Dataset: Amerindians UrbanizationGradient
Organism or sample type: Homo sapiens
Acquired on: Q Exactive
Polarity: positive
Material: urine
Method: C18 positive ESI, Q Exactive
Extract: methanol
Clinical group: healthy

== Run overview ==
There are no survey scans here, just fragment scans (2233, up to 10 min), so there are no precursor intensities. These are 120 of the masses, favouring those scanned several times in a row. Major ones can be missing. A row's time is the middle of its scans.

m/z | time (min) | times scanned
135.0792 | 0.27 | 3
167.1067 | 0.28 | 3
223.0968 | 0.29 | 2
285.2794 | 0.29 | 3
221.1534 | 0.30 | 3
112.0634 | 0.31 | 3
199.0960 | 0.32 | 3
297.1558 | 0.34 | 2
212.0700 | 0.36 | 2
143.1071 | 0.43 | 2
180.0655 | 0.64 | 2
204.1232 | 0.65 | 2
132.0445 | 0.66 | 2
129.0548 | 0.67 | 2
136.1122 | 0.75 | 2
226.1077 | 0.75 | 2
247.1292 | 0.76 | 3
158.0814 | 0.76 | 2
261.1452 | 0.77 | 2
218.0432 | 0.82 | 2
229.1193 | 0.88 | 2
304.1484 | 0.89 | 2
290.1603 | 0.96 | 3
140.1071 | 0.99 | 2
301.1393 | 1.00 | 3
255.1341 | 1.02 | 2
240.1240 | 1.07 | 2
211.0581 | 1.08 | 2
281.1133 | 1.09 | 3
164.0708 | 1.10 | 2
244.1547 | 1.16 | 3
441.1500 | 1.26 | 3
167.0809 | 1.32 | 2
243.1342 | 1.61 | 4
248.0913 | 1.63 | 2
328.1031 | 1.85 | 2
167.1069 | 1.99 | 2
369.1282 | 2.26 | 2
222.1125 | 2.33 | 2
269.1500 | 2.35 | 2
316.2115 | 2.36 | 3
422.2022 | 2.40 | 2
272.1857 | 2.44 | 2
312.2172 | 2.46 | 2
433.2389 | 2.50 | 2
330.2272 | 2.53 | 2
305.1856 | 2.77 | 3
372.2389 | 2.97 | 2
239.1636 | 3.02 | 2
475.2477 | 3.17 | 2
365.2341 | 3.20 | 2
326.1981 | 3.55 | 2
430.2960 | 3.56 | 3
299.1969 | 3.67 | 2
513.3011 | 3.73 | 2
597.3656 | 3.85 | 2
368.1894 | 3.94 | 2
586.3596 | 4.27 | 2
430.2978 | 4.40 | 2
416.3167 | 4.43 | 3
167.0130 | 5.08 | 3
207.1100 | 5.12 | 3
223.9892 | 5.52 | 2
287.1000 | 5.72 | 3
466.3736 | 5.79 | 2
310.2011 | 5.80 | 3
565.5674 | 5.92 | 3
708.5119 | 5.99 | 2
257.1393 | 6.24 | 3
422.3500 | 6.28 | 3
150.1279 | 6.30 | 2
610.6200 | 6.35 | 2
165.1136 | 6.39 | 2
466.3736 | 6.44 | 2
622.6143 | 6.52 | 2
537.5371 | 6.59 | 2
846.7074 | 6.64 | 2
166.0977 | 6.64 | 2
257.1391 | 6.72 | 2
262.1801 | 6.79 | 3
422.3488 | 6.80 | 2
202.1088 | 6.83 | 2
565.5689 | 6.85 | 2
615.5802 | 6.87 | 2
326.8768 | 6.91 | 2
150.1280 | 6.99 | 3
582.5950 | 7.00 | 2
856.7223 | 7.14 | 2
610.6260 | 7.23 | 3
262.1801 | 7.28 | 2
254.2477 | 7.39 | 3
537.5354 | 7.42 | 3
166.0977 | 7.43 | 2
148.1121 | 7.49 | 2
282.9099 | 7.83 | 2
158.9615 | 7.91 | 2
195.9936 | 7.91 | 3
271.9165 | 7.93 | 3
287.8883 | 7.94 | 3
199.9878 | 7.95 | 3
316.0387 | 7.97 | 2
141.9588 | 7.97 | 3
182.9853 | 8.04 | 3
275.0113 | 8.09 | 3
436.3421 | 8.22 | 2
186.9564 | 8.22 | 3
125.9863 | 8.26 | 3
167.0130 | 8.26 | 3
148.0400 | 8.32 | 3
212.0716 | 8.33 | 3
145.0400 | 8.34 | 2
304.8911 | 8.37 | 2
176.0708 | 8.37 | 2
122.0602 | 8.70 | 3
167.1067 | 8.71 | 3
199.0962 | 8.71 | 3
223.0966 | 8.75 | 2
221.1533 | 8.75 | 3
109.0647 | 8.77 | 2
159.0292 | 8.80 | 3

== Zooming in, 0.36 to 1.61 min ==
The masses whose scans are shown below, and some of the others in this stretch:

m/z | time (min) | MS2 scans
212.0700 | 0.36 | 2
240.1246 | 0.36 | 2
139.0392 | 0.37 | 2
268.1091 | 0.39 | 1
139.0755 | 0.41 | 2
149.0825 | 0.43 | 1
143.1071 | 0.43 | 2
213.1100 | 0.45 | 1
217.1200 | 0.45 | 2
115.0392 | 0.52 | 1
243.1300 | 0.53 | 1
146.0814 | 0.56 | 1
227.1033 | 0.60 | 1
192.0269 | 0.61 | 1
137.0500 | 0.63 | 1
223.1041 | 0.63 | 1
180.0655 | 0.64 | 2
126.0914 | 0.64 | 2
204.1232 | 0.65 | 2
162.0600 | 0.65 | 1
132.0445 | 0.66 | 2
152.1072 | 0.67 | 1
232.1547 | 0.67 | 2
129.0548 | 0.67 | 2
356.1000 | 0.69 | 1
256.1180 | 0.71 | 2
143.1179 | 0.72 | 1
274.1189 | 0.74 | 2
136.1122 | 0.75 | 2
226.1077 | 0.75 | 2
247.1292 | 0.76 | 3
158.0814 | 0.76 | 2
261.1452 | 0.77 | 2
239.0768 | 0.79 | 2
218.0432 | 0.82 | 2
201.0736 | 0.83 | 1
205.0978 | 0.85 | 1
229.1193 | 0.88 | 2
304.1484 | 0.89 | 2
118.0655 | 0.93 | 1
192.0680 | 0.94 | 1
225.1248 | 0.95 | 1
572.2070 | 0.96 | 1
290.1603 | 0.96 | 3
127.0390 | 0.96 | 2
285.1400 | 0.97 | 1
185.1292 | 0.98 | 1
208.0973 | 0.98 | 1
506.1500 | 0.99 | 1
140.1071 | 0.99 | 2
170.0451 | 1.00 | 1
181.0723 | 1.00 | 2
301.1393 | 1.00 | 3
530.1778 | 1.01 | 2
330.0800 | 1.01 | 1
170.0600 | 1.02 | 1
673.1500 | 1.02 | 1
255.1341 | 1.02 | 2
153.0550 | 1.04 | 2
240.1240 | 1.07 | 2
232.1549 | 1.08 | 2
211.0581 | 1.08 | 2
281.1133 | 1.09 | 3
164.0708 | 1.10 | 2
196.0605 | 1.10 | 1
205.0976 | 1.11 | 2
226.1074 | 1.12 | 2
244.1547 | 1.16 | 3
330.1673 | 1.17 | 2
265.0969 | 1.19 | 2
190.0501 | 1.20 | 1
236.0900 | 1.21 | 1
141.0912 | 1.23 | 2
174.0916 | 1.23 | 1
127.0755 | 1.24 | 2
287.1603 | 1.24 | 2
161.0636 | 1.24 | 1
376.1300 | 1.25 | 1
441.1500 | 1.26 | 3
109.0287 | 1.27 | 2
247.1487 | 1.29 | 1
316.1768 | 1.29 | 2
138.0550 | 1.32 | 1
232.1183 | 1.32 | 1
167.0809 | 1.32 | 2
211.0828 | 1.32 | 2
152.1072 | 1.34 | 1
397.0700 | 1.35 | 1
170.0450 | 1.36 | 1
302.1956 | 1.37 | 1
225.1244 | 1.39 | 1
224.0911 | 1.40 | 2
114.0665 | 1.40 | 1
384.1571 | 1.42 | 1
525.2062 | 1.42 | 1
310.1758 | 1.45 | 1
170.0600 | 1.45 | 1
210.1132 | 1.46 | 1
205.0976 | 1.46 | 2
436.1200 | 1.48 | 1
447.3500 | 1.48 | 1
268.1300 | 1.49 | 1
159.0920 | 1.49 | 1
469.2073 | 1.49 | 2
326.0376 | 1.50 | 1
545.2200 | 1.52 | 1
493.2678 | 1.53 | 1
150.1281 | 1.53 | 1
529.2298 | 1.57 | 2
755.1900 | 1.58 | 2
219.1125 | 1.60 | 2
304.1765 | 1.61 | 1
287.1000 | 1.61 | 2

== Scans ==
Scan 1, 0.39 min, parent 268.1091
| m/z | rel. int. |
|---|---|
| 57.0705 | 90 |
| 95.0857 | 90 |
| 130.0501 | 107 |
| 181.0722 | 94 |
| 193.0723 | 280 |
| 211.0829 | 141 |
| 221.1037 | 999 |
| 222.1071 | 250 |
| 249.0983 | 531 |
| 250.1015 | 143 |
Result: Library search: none. Formula: undetermined. Low-mass fragments fit 95.0857 C7H11+, 57.0705 C4H9+.

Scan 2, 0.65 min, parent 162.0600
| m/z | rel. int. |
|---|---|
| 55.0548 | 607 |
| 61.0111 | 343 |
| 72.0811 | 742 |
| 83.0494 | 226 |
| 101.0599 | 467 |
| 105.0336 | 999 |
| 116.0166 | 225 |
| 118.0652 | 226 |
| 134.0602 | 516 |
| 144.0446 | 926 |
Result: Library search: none. Formula: undetermined. Low-mass fragments fit 83.0494 C5H7O+, 72.0811 C4H10N+, 55.0548 C4H7+.

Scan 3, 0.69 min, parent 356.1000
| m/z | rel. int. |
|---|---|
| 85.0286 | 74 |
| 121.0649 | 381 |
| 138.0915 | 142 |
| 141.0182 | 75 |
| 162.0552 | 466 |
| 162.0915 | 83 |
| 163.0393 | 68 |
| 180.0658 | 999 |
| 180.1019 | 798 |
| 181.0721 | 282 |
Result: Ion C15H18NO9+, likely [M+H]+ of C15H17NO9; structure open. Estimated probability 0.87. Likely class: Organooxygen compounds.
Peak formulas, by exact mass: 85.0286 C4H5O2+; 121.0649 C8H9O+; 138.0915 C8H12NO+; 141.0182 C6H5O4+; 162.0552 C9H8NO2+; 162.0915 C10H12NO+; 163.0393 C9H7O3+; 180.0658 C9H10NO3+; 180.1019 C10H14NO2+

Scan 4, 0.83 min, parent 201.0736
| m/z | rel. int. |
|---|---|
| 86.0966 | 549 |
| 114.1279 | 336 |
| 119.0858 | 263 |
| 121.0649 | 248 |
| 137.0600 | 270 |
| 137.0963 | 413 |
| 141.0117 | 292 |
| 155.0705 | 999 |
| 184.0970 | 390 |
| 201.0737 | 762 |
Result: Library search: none. Formula: undetermined.

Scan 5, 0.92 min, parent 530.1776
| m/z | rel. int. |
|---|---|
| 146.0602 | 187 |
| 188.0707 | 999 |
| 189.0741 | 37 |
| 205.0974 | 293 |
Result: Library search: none. Formula candidates: C25H28N3O10+ 0.10.

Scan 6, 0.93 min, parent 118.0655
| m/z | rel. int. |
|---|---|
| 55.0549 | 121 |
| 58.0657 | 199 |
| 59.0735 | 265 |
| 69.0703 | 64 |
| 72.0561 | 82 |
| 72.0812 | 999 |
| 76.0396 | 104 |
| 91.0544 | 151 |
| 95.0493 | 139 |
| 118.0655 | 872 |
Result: Tentative composition C8H8N+.

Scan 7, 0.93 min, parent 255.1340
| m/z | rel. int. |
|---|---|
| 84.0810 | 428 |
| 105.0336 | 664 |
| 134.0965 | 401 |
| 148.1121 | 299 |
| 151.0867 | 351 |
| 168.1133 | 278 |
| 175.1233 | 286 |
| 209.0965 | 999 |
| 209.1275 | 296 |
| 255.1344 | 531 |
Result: Ion C12H19N2O4+, likely [M+H]+ of C12H18N2O4; structure open. Estimated probability 0.84.
Peak formulas, by exact mass: 84.0810 C5H10N+; 105.0336 C7H5O+; 134.0965 C9H12N+; 148.1121 C10H14N+; 151.0867 C8H11N2O+; 175.1233 C11H15N2+; 255.1344 C12H19N2O4+ precursor
Candidates for C12H18N2O4 [M+H]+, with the chance of each: pyrraline, NC(CCCCn1c(C=O)ccc1CO)C(=O)O (0.24); none of these (0.76)

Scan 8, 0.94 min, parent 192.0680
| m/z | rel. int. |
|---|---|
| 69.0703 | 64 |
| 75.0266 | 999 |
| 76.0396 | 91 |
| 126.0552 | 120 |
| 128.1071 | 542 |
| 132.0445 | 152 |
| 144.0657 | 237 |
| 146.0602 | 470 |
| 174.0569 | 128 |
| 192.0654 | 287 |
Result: Tentative composition C7H14NO3S+. This scan alone may not settle the call. Estimated probability 0.65.
Peak formulas, by exact mass: 69.0703 C5H9+; 75.0266 C3H7S+; 76.0396 C2H6NO2+; 126.0552 C6H8NO2+; 128.1071 C7H14NO+; 144.0657 C6H10NO3+
Candidates for C7H13NO3S [M+H]+, with the chance of each: N-acetyl-dl-methionine, CSCCC(NC(C)=O)C(=O)O (0.49); none of these (0.51)

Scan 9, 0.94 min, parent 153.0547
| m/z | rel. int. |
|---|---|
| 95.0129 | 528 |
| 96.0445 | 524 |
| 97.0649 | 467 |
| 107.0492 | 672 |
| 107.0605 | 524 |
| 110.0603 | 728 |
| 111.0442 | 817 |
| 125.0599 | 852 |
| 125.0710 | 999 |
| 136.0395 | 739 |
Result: Ion formula C8H9O3+; adduct and structure open. Estimated probability 1.00.
Peak formulas, by exact mass: 95.0129 C5H3O2+; 97.0649 C6H9O+; 107.0492 C7H7O+; 111.0442 C6H7O2+; 125.0599 C7H9O2+
Candidates for C8H8O3 [M+H]+, with the chance of each: Tetrahydrophthalic anhydride, O=C1OC(=O)C2CC=CCC12 (0.25); 9-methylidene-3,7-dioxatricyclo[4.3.0.02,4]nonan-8-one, C=C1C(=O)OC2CC3OC3C12 (0.05); 3a,4,5,7a-tetrahydro-2-benzofuran-1,3-dione, O=C1OC(=O)C2CCC=CC12 (0.05); none of these (0.65)

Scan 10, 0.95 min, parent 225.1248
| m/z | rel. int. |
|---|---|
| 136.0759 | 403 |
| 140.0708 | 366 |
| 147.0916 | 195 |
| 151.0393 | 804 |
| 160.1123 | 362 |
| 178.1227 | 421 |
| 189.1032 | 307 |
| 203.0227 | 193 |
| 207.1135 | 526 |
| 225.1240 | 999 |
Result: Tentative composition C11H17N2O3+. This scan alone may not settle the call. Estimated probability 0.63.
Peak formulas, by exact mass: 136.0759 C8H10NO+; 140.0708 C7H10NO2+; 147.0916 C9H11N2+; 151.0393 C8H7O3+; 189.1032 C11H13N2O+; 207.1135 C11H15N2O2+; 225.1240 C11H17N2O3+ precursor

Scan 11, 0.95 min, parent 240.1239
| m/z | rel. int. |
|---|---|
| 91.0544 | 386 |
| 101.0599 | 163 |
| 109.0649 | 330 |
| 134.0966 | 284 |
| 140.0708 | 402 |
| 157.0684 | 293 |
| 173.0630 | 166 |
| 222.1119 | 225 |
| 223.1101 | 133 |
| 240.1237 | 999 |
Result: Tentative composition C12H18NO4+. Estimated probability 0.79.
Peak formulas, by exact mass: 91.0544 C7H7+; 101.0599 C5H9O2+; 109.0649 C7H9O+; 134.0966 C9H12N+; 140.0708 C7H10NO2+; 222.1119 C12H16NO3+; 240.1237 C12H18NO4+ precursor
Candidates, with the chance of each: CCCN1C(=O)C2C3CC(C(O)C3O)C2C1=O as [M+H]+ (0.14); C=C(C)C(=O)OC1COC(=O)C23CCC12C3 as [M+NH4]+ (0.07); C=C(C)C(=O)OC1C2CC3C(=O)OC1C3C2 as [M+NH4]+ (0.06); none of these (0.73)

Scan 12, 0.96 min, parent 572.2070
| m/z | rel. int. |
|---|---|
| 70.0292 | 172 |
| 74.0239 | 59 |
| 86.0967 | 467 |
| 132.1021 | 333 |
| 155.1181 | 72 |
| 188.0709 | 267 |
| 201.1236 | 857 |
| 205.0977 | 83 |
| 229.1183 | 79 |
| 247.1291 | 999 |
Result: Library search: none. Formula candidates: C28H34N3O8S+ 0.08. Low-mass fragments fit 132.1021 C6H14NO2+, 86.0967 C5H12N+, 74.0239 C2H4NO2+, 70.0292 C3H4NO+. Often a marker: 86.0967 (leucine or isoleucine immonium); isomers are possible.

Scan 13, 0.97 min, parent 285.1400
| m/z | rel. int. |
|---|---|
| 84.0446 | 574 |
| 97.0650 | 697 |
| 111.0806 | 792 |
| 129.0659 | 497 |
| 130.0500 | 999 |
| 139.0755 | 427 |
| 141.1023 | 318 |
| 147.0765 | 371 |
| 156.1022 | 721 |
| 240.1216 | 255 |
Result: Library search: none. Formula: undetermined. Low-mass fragments fit 156.1022 C8H14NO2+, 147.0765 C5H11N2O3+, 129.0659 C5H9N2O2+, 84.0446 C4H6NO+. Often a marker: 84.0446 (glutamate or glutamine fragment); isomers are possible.

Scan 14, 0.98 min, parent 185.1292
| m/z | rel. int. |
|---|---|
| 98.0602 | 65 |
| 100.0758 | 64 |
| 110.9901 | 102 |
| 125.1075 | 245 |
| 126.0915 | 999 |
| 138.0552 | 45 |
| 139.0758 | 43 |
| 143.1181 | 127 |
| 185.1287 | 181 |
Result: Ion C9H17N2O2+, likely [M+H]+ of C9H16N2O2; structure open. Estimated probability 0.85.
Peak formulas, by exact mass: 98.0602 C5H8NO+; 100.0758 C5H10NO+; 125.1075 C7H13N2+; 126.0915 C7H12NO+; 139.0758 C8H11O2+; 143.1181 C7H15N2O+; 185.1287 C9H17N2O2+ precursor
Candidates for C9H16N2O2 [M+H]+, with the chance of each: N-[3-(2-oxopyrrolidin-1-yl)propyl]acetamide, CC(=O)NCCCN1CCCC1=O (0.13); none of these (0.87)

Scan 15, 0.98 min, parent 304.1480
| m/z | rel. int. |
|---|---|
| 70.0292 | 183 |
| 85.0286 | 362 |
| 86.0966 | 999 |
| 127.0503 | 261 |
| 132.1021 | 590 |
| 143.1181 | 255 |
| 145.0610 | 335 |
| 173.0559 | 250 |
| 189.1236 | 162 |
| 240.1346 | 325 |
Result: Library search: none. Formula candidates: C17H23NO2P+ 0.28. Low-mass fragments fit 86.0966 C5H12N+, 85.0286 C4H5O2+, 70.0292 C3H4NO+. Often a marker: 86.0966 (leucine or isoleucine immonium); isomers are possible.

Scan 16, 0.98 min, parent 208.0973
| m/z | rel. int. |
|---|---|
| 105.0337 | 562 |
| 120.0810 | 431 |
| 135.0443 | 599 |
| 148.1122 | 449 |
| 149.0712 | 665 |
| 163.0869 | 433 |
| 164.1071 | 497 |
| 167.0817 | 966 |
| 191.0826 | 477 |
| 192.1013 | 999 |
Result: Ion C11H14NO3+, likely [M+H]+ of C11H13NO3; structure open. Estimated probability 0.74.
Peak formulas, by exact mass: 105.0337 C7H5O+; 120.0810 C8H10N+; 135.0443 C8H7O2+; 164.1071 C10H14NO+

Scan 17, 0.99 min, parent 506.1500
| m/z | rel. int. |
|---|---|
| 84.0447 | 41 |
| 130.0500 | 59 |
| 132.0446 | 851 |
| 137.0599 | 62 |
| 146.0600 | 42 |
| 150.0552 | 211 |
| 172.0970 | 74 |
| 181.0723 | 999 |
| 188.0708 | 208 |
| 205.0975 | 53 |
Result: Tentative composition C21H24N5O10+. Estimated probability 0.61.
Peak formulas, by exact mass: 84.0447 C4H6NO+; 130.0500 C5H8NO3+; 132.0446 C8H6NO+; 137.0599 C8H9O2+; 146.0600 C9H8NO+; 150.0552 C8H8NO2+; 172.0970 C8H14NO3+; 181.0723 C7H9N4O2+; 188.0708 C11H10NO2+; 205.0975 C11H13N2O2+
Candidates for C21H23N5O10 [M+H]+, with the chance of each: Cn1c(=O)c2c(ncn2CNc2ccccc2C(=O)OC2OC(C(=O)O)C(O)C(O)C2O)n(C)c1=O (in silico) (0.16); none of these (0.84)

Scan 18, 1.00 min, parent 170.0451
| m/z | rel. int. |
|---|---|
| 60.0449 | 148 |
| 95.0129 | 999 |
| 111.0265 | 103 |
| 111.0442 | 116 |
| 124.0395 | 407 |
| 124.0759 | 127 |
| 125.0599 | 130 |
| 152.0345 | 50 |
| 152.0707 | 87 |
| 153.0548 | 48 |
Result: [M+H]+ of C7H7NO4; best candidate, uncertain: N-(2-furoyl)glycine, O=C(O)CNC(=O)c1ccco1. Estimated probability 0.58.
Peak formulas, by exact mass: 95.0129 C5H3O2+; 111.0442 C6H7O2+; 124.0395 C6H6NO2+; 152.0345 C7H6NO3+
Candidates for C7H7NO4 [M+H]+, with the chance of each: N-(2-furoyl)glycine, O=C(O)CNC(=O)c1ccco1 (0.58); none of these (0.42)

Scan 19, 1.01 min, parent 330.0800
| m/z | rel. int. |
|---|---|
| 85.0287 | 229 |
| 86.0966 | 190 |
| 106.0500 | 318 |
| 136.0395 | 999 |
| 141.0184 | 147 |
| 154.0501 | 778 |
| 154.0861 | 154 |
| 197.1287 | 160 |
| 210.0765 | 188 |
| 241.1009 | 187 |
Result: Tentative composition C13H16NO9+. Estimated probability 0.79.
Peak formulas, by exact mass: 85.0287 C4H5O2+; 86.0966 C5H12N+; 106.0500 C3H8NO3+; 136.0395 C7H6NO2+; 141.0184 C6H5O4+; 154.0501 C7H8NO3+; 154.0861 C8H12NO2+; 210.0765 C10H12NO4+

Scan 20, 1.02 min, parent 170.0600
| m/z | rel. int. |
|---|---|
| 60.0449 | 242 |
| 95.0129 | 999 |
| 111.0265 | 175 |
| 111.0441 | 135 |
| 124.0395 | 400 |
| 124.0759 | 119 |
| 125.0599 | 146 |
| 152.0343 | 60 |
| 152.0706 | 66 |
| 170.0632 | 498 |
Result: Tentative composition C11H8NO+. Some main peaks are unassigned, so the spectrum may be mixed.

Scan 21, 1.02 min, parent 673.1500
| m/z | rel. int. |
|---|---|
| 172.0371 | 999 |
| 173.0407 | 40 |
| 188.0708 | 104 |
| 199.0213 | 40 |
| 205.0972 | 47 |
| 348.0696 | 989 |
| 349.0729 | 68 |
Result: Tentative composition C28H30N2NaO16+. This ion alone may not settle the call. Estimated probability 0.51.
Peak formulas, by exact mass: 172.0371 C8H7NNaO2+; 188.0708 C11H10NO2+; 205.0972 C11H13N2O2+; 348.0696 C14H15NNaO8+

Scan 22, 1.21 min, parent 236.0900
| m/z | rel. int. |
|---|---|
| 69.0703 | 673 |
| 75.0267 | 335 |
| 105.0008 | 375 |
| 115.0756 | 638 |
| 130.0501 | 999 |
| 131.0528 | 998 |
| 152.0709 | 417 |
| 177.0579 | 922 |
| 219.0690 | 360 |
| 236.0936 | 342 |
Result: Ion formula C10H15NNaO4+; adduct and structure open. This ion alone may not settle the call.

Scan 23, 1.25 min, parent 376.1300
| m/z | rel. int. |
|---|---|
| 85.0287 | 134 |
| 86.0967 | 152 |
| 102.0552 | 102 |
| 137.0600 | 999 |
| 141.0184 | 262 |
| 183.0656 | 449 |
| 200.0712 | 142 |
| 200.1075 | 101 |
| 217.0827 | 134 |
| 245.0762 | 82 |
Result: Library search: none. Formula: undetermined. Low-mass fragments fit 102.0552 C4H8NO2+, 86.0967 C5H12N+, 85.0287 C4H5O2+. Often a marker: 86.0967 (leucine or isoleucine immonium); isomers are possible.

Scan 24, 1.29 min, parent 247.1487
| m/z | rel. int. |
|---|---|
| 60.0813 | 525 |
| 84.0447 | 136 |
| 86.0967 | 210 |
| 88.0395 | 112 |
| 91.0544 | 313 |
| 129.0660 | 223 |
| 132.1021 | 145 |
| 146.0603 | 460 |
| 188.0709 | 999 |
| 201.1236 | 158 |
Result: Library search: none. Formula: undetermined. Low-mass fragments fit 129.0660 C5H9N2O2+, 91.0544 C7H7+, 88.0395 C3H6NO2+, 86.0967 C5H12N+, 84.0447 C4H6NO+, 60.0813 C3H10N+. Often a marker: 91.0544 (benzyl or tropylium), 86.0967 (leucine or isoleucine immonium); isomers are possible.

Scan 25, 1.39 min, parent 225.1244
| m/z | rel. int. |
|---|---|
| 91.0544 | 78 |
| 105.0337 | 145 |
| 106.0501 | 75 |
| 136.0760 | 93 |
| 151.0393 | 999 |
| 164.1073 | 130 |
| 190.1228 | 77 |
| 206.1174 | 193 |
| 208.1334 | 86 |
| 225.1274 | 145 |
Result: Ion C11H17N2O3+, likely [M+H]+ of C11H16N2O3; structure open. This scan alone may not settle the call. Estimated probability 0.71.
Peak formulas, by exact mass: 91.0544 C7H7+; 105.0337 C7H5O+; 106.0501 C3H8NO3+; 136.0760 C8H10NO+; 151.0393 C8H7O3+; 164.1073 C10H14NO+

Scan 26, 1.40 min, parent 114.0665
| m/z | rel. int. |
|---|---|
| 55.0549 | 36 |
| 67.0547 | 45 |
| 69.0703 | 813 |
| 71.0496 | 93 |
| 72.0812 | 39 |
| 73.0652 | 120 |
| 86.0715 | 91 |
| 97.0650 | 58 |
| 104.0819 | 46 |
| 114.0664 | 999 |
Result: Tentative composition C4H8N3O+. The call may need more than this one scan.

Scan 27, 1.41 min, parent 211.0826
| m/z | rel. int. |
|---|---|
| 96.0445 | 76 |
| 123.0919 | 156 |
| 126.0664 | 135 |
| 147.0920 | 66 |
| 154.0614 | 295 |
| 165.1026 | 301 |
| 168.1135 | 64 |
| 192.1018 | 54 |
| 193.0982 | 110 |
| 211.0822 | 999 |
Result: Ion formula C8H11N4O3+; adduct and structure open.

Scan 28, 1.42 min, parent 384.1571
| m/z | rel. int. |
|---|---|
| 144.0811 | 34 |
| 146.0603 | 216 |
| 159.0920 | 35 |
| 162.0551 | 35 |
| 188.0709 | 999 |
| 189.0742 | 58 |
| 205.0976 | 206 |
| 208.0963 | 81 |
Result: Tentative composition C20H22N3O5+. Estimated probability 0.70. Likely class: Carboxylic acids and derivatives.
Peak formulas, by exact mass: 146.0603 C9H8NO+; 188.0709 C11H10NO2+; 205.0976 C11H13N2O2+; 208.0963 C11H14NO3+

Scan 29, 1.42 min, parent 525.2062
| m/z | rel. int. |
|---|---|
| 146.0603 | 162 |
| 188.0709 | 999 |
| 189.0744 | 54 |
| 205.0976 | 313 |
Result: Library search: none. Formula candidates: C28H33N2O6S+ 0.18.

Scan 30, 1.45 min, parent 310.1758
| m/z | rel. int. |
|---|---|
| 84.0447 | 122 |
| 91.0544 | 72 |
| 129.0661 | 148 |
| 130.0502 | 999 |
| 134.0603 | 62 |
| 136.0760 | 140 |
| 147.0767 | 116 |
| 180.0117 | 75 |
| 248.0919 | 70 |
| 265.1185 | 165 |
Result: Tentative composition C15H24N3O4+. Estimated probability 0.89.
Peak formulas, by exact mass: 84.0447 C4H6NO+; 91.0544 C7H7+; 129.0661 C5H9N2O2+; 130.0502 C5H8NO3+; 134.0603 C8H8NO+; 136.0760 C8H10NO+; 147.0767 C5H11N2O3+; 265.1185 C13H17N2O4+

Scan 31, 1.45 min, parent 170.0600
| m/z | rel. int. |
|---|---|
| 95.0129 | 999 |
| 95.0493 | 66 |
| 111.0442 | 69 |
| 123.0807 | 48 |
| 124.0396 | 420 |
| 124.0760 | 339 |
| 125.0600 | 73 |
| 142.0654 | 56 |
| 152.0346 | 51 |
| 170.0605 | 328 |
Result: Tentative composition C11H8NO+. Some main peaks are unassigned, so the spectrum may be mixed.

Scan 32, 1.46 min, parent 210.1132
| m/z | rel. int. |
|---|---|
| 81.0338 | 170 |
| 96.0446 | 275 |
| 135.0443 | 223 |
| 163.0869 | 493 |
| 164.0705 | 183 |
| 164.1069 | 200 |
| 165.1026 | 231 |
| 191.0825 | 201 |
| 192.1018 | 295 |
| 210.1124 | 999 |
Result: Ion C11H16NO3+, likely [M+H]+ of C11H15NO3; structure open. Estimated probability 0.81.
Peak formulas, by exact mass: 81.0338 C5H5O+; 96.0446 C5H6NO+; 135.0443 C8H7O2+; 164.0705 C9H10NO2+; 164.1069 C10H14NO+; 192.1018 C11H14NO2+; 210.1124 C11H16NO3+ precursor

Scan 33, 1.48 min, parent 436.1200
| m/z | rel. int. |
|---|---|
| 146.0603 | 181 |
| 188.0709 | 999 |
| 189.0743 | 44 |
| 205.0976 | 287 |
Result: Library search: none. Formula candidates: C15H22N3O12+ 0.69. The first would be C15H21N3O12 as [M+H]+. If C15H22N3O12+: assigned ions: 205.0976 C11H13N2O2+, 188.0709 C11H10NO2+, 146.0603 C9H8NO+.

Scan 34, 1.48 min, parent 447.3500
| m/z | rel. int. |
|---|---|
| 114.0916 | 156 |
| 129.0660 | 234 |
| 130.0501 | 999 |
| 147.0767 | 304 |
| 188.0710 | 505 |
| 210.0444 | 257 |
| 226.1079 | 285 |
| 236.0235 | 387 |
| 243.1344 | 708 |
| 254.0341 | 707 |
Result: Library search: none. Formula: undetermined. Low-mass fragments fit 147.0767 C5H11N2O3+, 130.0501 C5H8NO3+, 129.0660 C5H9N2O2+, 114.0916 C6H12NO+.

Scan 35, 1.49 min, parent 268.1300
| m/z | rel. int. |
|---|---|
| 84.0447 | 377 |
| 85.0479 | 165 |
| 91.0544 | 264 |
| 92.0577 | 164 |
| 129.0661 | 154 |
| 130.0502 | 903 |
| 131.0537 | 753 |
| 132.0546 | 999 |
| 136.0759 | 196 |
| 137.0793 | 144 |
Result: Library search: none. Formula: undetermined. Low-mass fragments fit 130.0502 C5H8NO3+, 129.0661 C5H9N2O2+, 91.0544 C7H7+, 84.0447 C4H6NO+. Often a marker: 91.0544 (benzyl or tropylium), 84.0447 (glutamate or glutamine fragment); isomers are possible.

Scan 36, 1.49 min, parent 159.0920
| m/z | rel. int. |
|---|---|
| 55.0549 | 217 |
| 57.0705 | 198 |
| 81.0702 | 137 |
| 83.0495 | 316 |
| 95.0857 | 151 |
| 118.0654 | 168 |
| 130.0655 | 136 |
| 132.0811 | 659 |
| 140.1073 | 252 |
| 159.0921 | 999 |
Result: Ion C10H11N2+, likely [M+H]+ of C10H10N2; structure open.

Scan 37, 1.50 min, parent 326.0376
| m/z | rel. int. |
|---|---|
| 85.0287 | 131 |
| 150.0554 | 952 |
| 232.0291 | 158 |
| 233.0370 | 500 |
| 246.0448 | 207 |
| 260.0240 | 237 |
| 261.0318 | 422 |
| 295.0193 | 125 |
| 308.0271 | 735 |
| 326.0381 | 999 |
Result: Likely Urothion, CSc1c(C(O)CO)sc2nc3nc(N)[nH]c(=O)c3nc12 (C11H11N5O3S2, [M+H]+). Estimated probability 0.76.
Peak formulas, by exact mass: 85.0287 C4H5O2+; 150.0554 C8H8NO2+; 232.0291 C9H6N5OS+; 233.0370 C9H7N5OS+•; 246.0448 C10H8N5OS+; 260.0240 C10H6N5O2S+; 261.0318 C10H7N5O2S+•; 295.0193 C10H9N5O2S2+•; 308.0271 C11H10N5O2S2+; 326.0381 C11H12N5O3S2+ precursor
Candidates for C11H11N5O3S2 [M+H]+, with the chance of each: Urothion, CSc1c(C(O)CO)sc2nc3nc(N)[nH]c(=O)c3nc12 (0.76); none of these (0.24)

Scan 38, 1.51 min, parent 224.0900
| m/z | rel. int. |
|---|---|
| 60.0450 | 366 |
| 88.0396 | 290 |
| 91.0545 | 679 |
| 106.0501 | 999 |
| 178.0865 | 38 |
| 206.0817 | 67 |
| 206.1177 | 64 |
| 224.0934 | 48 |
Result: Tentative composition C9H15NNaO4+. This ion alone may not settle the call. Estimated probability 0.59.
Peak formulas, by exact mass: 60.0450 C2H6NO+; 88.0396 C3H6NO2+; 91.0545 C7H7+; 106.0501 C3H8NO3+

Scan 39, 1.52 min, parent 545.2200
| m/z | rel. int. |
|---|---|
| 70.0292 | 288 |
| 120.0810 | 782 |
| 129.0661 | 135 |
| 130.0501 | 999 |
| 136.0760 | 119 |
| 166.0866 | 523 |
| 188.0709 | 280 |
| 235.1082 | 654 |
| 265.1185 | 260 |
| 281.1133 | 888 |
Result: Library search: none. Formula: undetermined. Low-mass fragments fit 136.0760 C8H10NO+, 130.0501 C5H8NO3+, 129.0661 C5H9N2O2+, 120.0810 C8H10N+, 70.0292 C3H4NO+. Often a marker: 120.0810 (phenylalanine immonium); isomers are possible.

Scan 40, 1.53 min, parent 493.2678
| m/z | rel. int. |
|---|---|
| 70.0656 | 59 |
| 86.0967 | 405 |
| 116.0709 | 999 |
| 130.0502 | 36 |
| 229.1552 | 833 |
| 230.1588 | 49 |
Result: Tentative composition C24H37N4O7+. Estimated probability 0.66.
Peak formulas, by exact mass: 70.0656 C4H8N+; 86.0967 C5H12N+; 116.0709 C5H10NO2+; 229.1552 C11H21N2O3+

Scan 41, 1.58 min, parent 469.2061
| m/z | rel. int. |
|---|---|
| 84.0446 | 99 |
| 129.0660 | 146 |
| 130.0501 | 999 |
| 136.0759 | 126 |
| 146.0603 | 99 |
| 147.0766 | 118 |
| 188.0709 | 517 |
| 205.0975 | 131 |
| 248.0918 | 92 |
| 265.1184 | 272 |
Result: Tentative composition C24H29N4O6+. Estimated probability 0.76. Likely class: Carboxylic acids and derivatives.
Peak formulas, by exact mass: 84.0446 C4H6NO+; 129.0660 C5H9N2O2+; 130.0501 C5H8NO3+; 136.0759 C8H10NO+; 146.0603 C9H8NO+; 147.0766 C5H11N2O3+; 188.0709 C11H10NO2+; 205.0975 C11H13N2O2+; 248.0918 C13H14NO4+; 265.1184 C13H17N2O4+

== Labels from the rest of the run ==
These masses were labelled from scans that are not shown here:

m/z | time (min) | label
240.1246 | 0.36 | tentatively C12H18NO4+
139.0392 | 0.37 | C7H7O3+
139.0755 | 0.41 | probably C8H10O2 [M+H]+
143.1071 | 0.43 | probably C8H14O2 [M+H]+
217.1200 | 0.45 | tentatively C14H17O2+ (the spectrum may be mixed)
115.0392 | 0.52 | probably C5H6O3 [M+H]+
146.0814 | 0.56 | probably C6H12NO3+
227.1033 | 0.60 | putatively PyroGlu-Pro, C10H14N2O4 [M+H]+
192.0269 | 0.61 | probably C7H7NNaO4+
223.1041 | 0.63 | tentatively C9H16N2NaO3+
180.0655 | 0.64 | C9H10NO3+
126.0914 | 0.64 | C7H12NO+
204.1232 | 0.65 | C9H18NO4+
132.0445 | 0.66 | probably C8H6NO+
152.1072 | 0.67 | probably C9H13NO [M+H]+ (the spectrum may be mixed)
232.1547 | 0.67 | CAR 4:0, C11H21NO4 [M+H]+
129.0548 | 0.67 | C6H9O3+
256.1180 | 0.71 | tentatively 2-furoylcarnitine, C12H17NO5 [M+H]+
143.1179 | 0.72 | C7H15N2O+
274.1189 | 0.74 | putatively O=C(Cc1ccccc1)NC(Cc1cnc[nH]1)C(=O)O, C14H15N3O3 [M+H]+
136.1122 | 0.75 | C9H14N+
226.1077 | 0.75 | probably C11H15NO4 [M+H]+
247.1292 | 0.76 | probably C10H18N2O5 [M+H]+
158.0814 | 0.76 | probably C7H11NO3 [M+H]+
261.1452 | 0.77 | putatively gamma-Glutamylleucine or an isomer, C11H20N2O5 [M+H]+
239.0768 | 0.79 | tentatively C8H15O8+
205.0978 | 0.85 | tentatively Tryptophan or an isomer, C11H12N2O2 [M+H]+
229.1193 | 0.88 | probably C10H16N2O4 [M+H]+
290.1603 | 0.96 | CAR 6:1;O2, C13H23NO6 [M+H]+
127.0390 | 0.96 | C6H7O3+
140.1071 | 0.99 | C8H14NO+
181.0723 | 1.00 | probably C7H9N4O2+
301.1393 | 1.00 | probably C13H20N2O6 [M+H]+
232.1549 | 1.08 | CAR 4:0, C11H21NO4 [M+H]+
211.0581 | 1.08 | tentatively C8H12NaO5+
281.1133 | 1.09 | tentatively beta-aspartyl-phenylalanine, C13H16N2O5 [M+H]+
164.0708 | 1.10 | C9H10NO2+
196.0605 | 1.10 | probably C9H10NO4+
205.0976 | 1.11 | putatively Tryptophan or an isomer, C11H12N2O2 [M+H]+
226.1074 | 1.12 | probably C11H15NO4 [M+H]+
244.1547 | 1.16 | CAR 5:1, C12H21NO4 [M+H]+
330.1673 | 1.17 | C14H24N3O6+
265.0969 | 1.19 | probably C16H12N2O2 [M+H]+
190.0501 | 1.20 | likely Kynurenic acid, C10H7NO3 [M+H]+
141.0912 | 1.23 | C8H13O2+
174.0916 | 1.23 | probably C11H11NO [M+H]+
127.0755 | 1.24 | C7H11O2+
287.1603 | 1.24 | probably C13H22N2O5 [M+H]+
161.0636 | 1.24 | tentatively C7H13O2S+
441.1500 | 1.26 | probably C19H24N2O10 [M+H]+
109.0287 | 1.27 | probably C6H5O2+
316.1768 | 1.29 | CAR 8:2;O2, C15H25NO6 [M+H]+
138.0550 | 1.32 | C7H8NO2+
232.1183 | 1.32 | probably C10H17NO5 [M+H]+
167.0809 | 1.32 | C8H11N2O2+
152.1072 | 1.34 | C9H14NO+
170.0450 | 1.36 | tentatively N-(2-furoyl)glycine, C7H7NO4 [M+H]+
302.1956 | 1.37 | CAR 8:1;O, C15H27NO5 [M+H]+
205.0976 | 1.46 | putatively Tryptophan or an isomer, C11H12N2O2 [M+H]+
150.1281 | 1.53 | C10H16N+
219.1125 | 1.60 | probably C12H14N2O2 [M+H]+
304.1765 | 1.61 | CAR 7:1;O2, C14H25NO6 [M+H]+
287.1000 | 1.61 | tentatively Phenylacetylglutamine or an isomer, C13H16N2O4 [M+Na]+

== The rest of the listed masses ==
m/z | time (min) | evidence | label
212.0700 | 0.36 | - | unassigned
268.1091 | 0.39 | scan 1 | unassigned
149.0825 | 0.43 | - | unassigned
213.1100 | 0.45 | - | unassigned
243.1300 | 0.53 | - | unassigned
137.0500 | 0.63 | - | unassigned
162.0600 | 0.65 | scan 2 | unassigned
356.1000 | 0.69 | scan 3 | probably C15H17NO9 [M+H]+
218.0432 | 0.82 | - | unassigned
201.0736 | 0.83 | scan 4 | unassigned
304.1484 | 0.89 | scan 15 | unassigned
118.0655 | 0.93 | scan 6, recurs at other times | tentatively C8H8N+ (perhaps background, or a peak's tail)
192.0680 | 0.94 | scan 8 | tentatively C7H14NO3S+
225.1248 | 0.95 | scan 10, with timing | probably [M+NH4]+ of the molecule that gives 208.0973 (C11H13NO3)
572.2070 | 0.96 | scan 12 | unassigned
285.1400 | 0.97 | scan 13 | unassigned
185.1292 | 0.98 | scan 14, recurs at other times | probably C9H16N2O2 [M+H]+ (perhaps background, or a peak's tail)
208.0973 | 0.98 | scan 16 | probably C11H13NO3 [M+H]+
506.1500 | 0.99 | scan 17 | tentatively C21H24N5O10+
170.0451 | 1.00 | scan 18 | tentatively N-(2-furoyl)glycine, C7H7NO4 [M+H]+
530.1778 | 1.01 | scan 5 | unassigned
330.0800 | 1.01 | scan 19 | tentatively C13H16NO9+
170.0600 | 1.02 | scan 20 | tentatively C11H8NO+ (the spectrum may be mixed)
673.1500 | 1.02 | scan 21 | tentatively C28H30N2NaO16+
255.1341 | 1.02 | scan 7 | probably C12H18N2O4 [M+H]+
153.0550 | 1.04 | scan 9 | C8H9O3+
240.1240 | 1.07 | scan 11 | tentatively C12H18NO4+
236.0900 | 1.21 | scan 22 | probably C10H15NNaO4+
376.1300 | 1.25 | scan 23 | unassigned
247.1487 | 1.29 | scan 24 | unassigned
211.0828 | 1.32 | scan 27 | probably C8H11N4O3+
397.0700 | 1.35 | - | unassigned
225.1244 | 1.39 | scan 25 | probably C11H16N2O3 [M+H]+
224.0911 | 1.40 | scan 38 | tentatively C9H15NNaO4+
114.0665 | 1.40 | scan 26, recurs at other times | tentatively C4H8N3O+ (perhaps background, or a peak's tail)
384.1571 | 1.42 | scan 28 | tentatively C20H22N3O5+
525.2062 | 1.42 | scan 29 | unassigned
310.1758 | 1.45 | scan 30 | tentatively C15H24N3O4+
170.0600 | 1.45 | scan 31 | tentatively C11H8NO+ (the spectrum may be mixed)
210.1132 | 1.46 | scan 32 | probably C11H15NO3 [M+H]+
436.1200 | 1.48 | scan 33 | unassigned
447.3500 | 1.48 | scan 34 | unassigned
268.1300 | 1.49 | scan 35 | unassigned
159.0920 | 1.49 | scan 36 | probably C10H10N2 [M+H]+
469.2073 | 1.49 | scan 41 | tentatively C24H29N4O6+
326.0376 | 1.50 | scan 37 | likely Urothion, C11H11N5O3S2 [M+H]+
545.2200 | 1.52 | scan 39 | unassigned
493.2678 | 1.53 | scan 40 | tentatively C24H37N4O7+
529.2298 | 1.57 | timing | probably [2M+H]+ of the molecule that gives 287.1000 (tentatively Phenylacetylglutamine or an isomer)
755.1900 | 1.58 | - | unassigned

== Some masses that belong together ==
- At 0.98 min, 2 masses probably come from one molecule, C11H13NO3: 208.0973 [M+H]+ and 225.1248 [M+NH4]+.
- At 1.61 min, 2 masses probably come from one molecule, tentatively Phenylacetylglutamine or an isomer (C13H16N2O4): 287.1000 [M+Na]+ and 529.2298 [2M+H]+.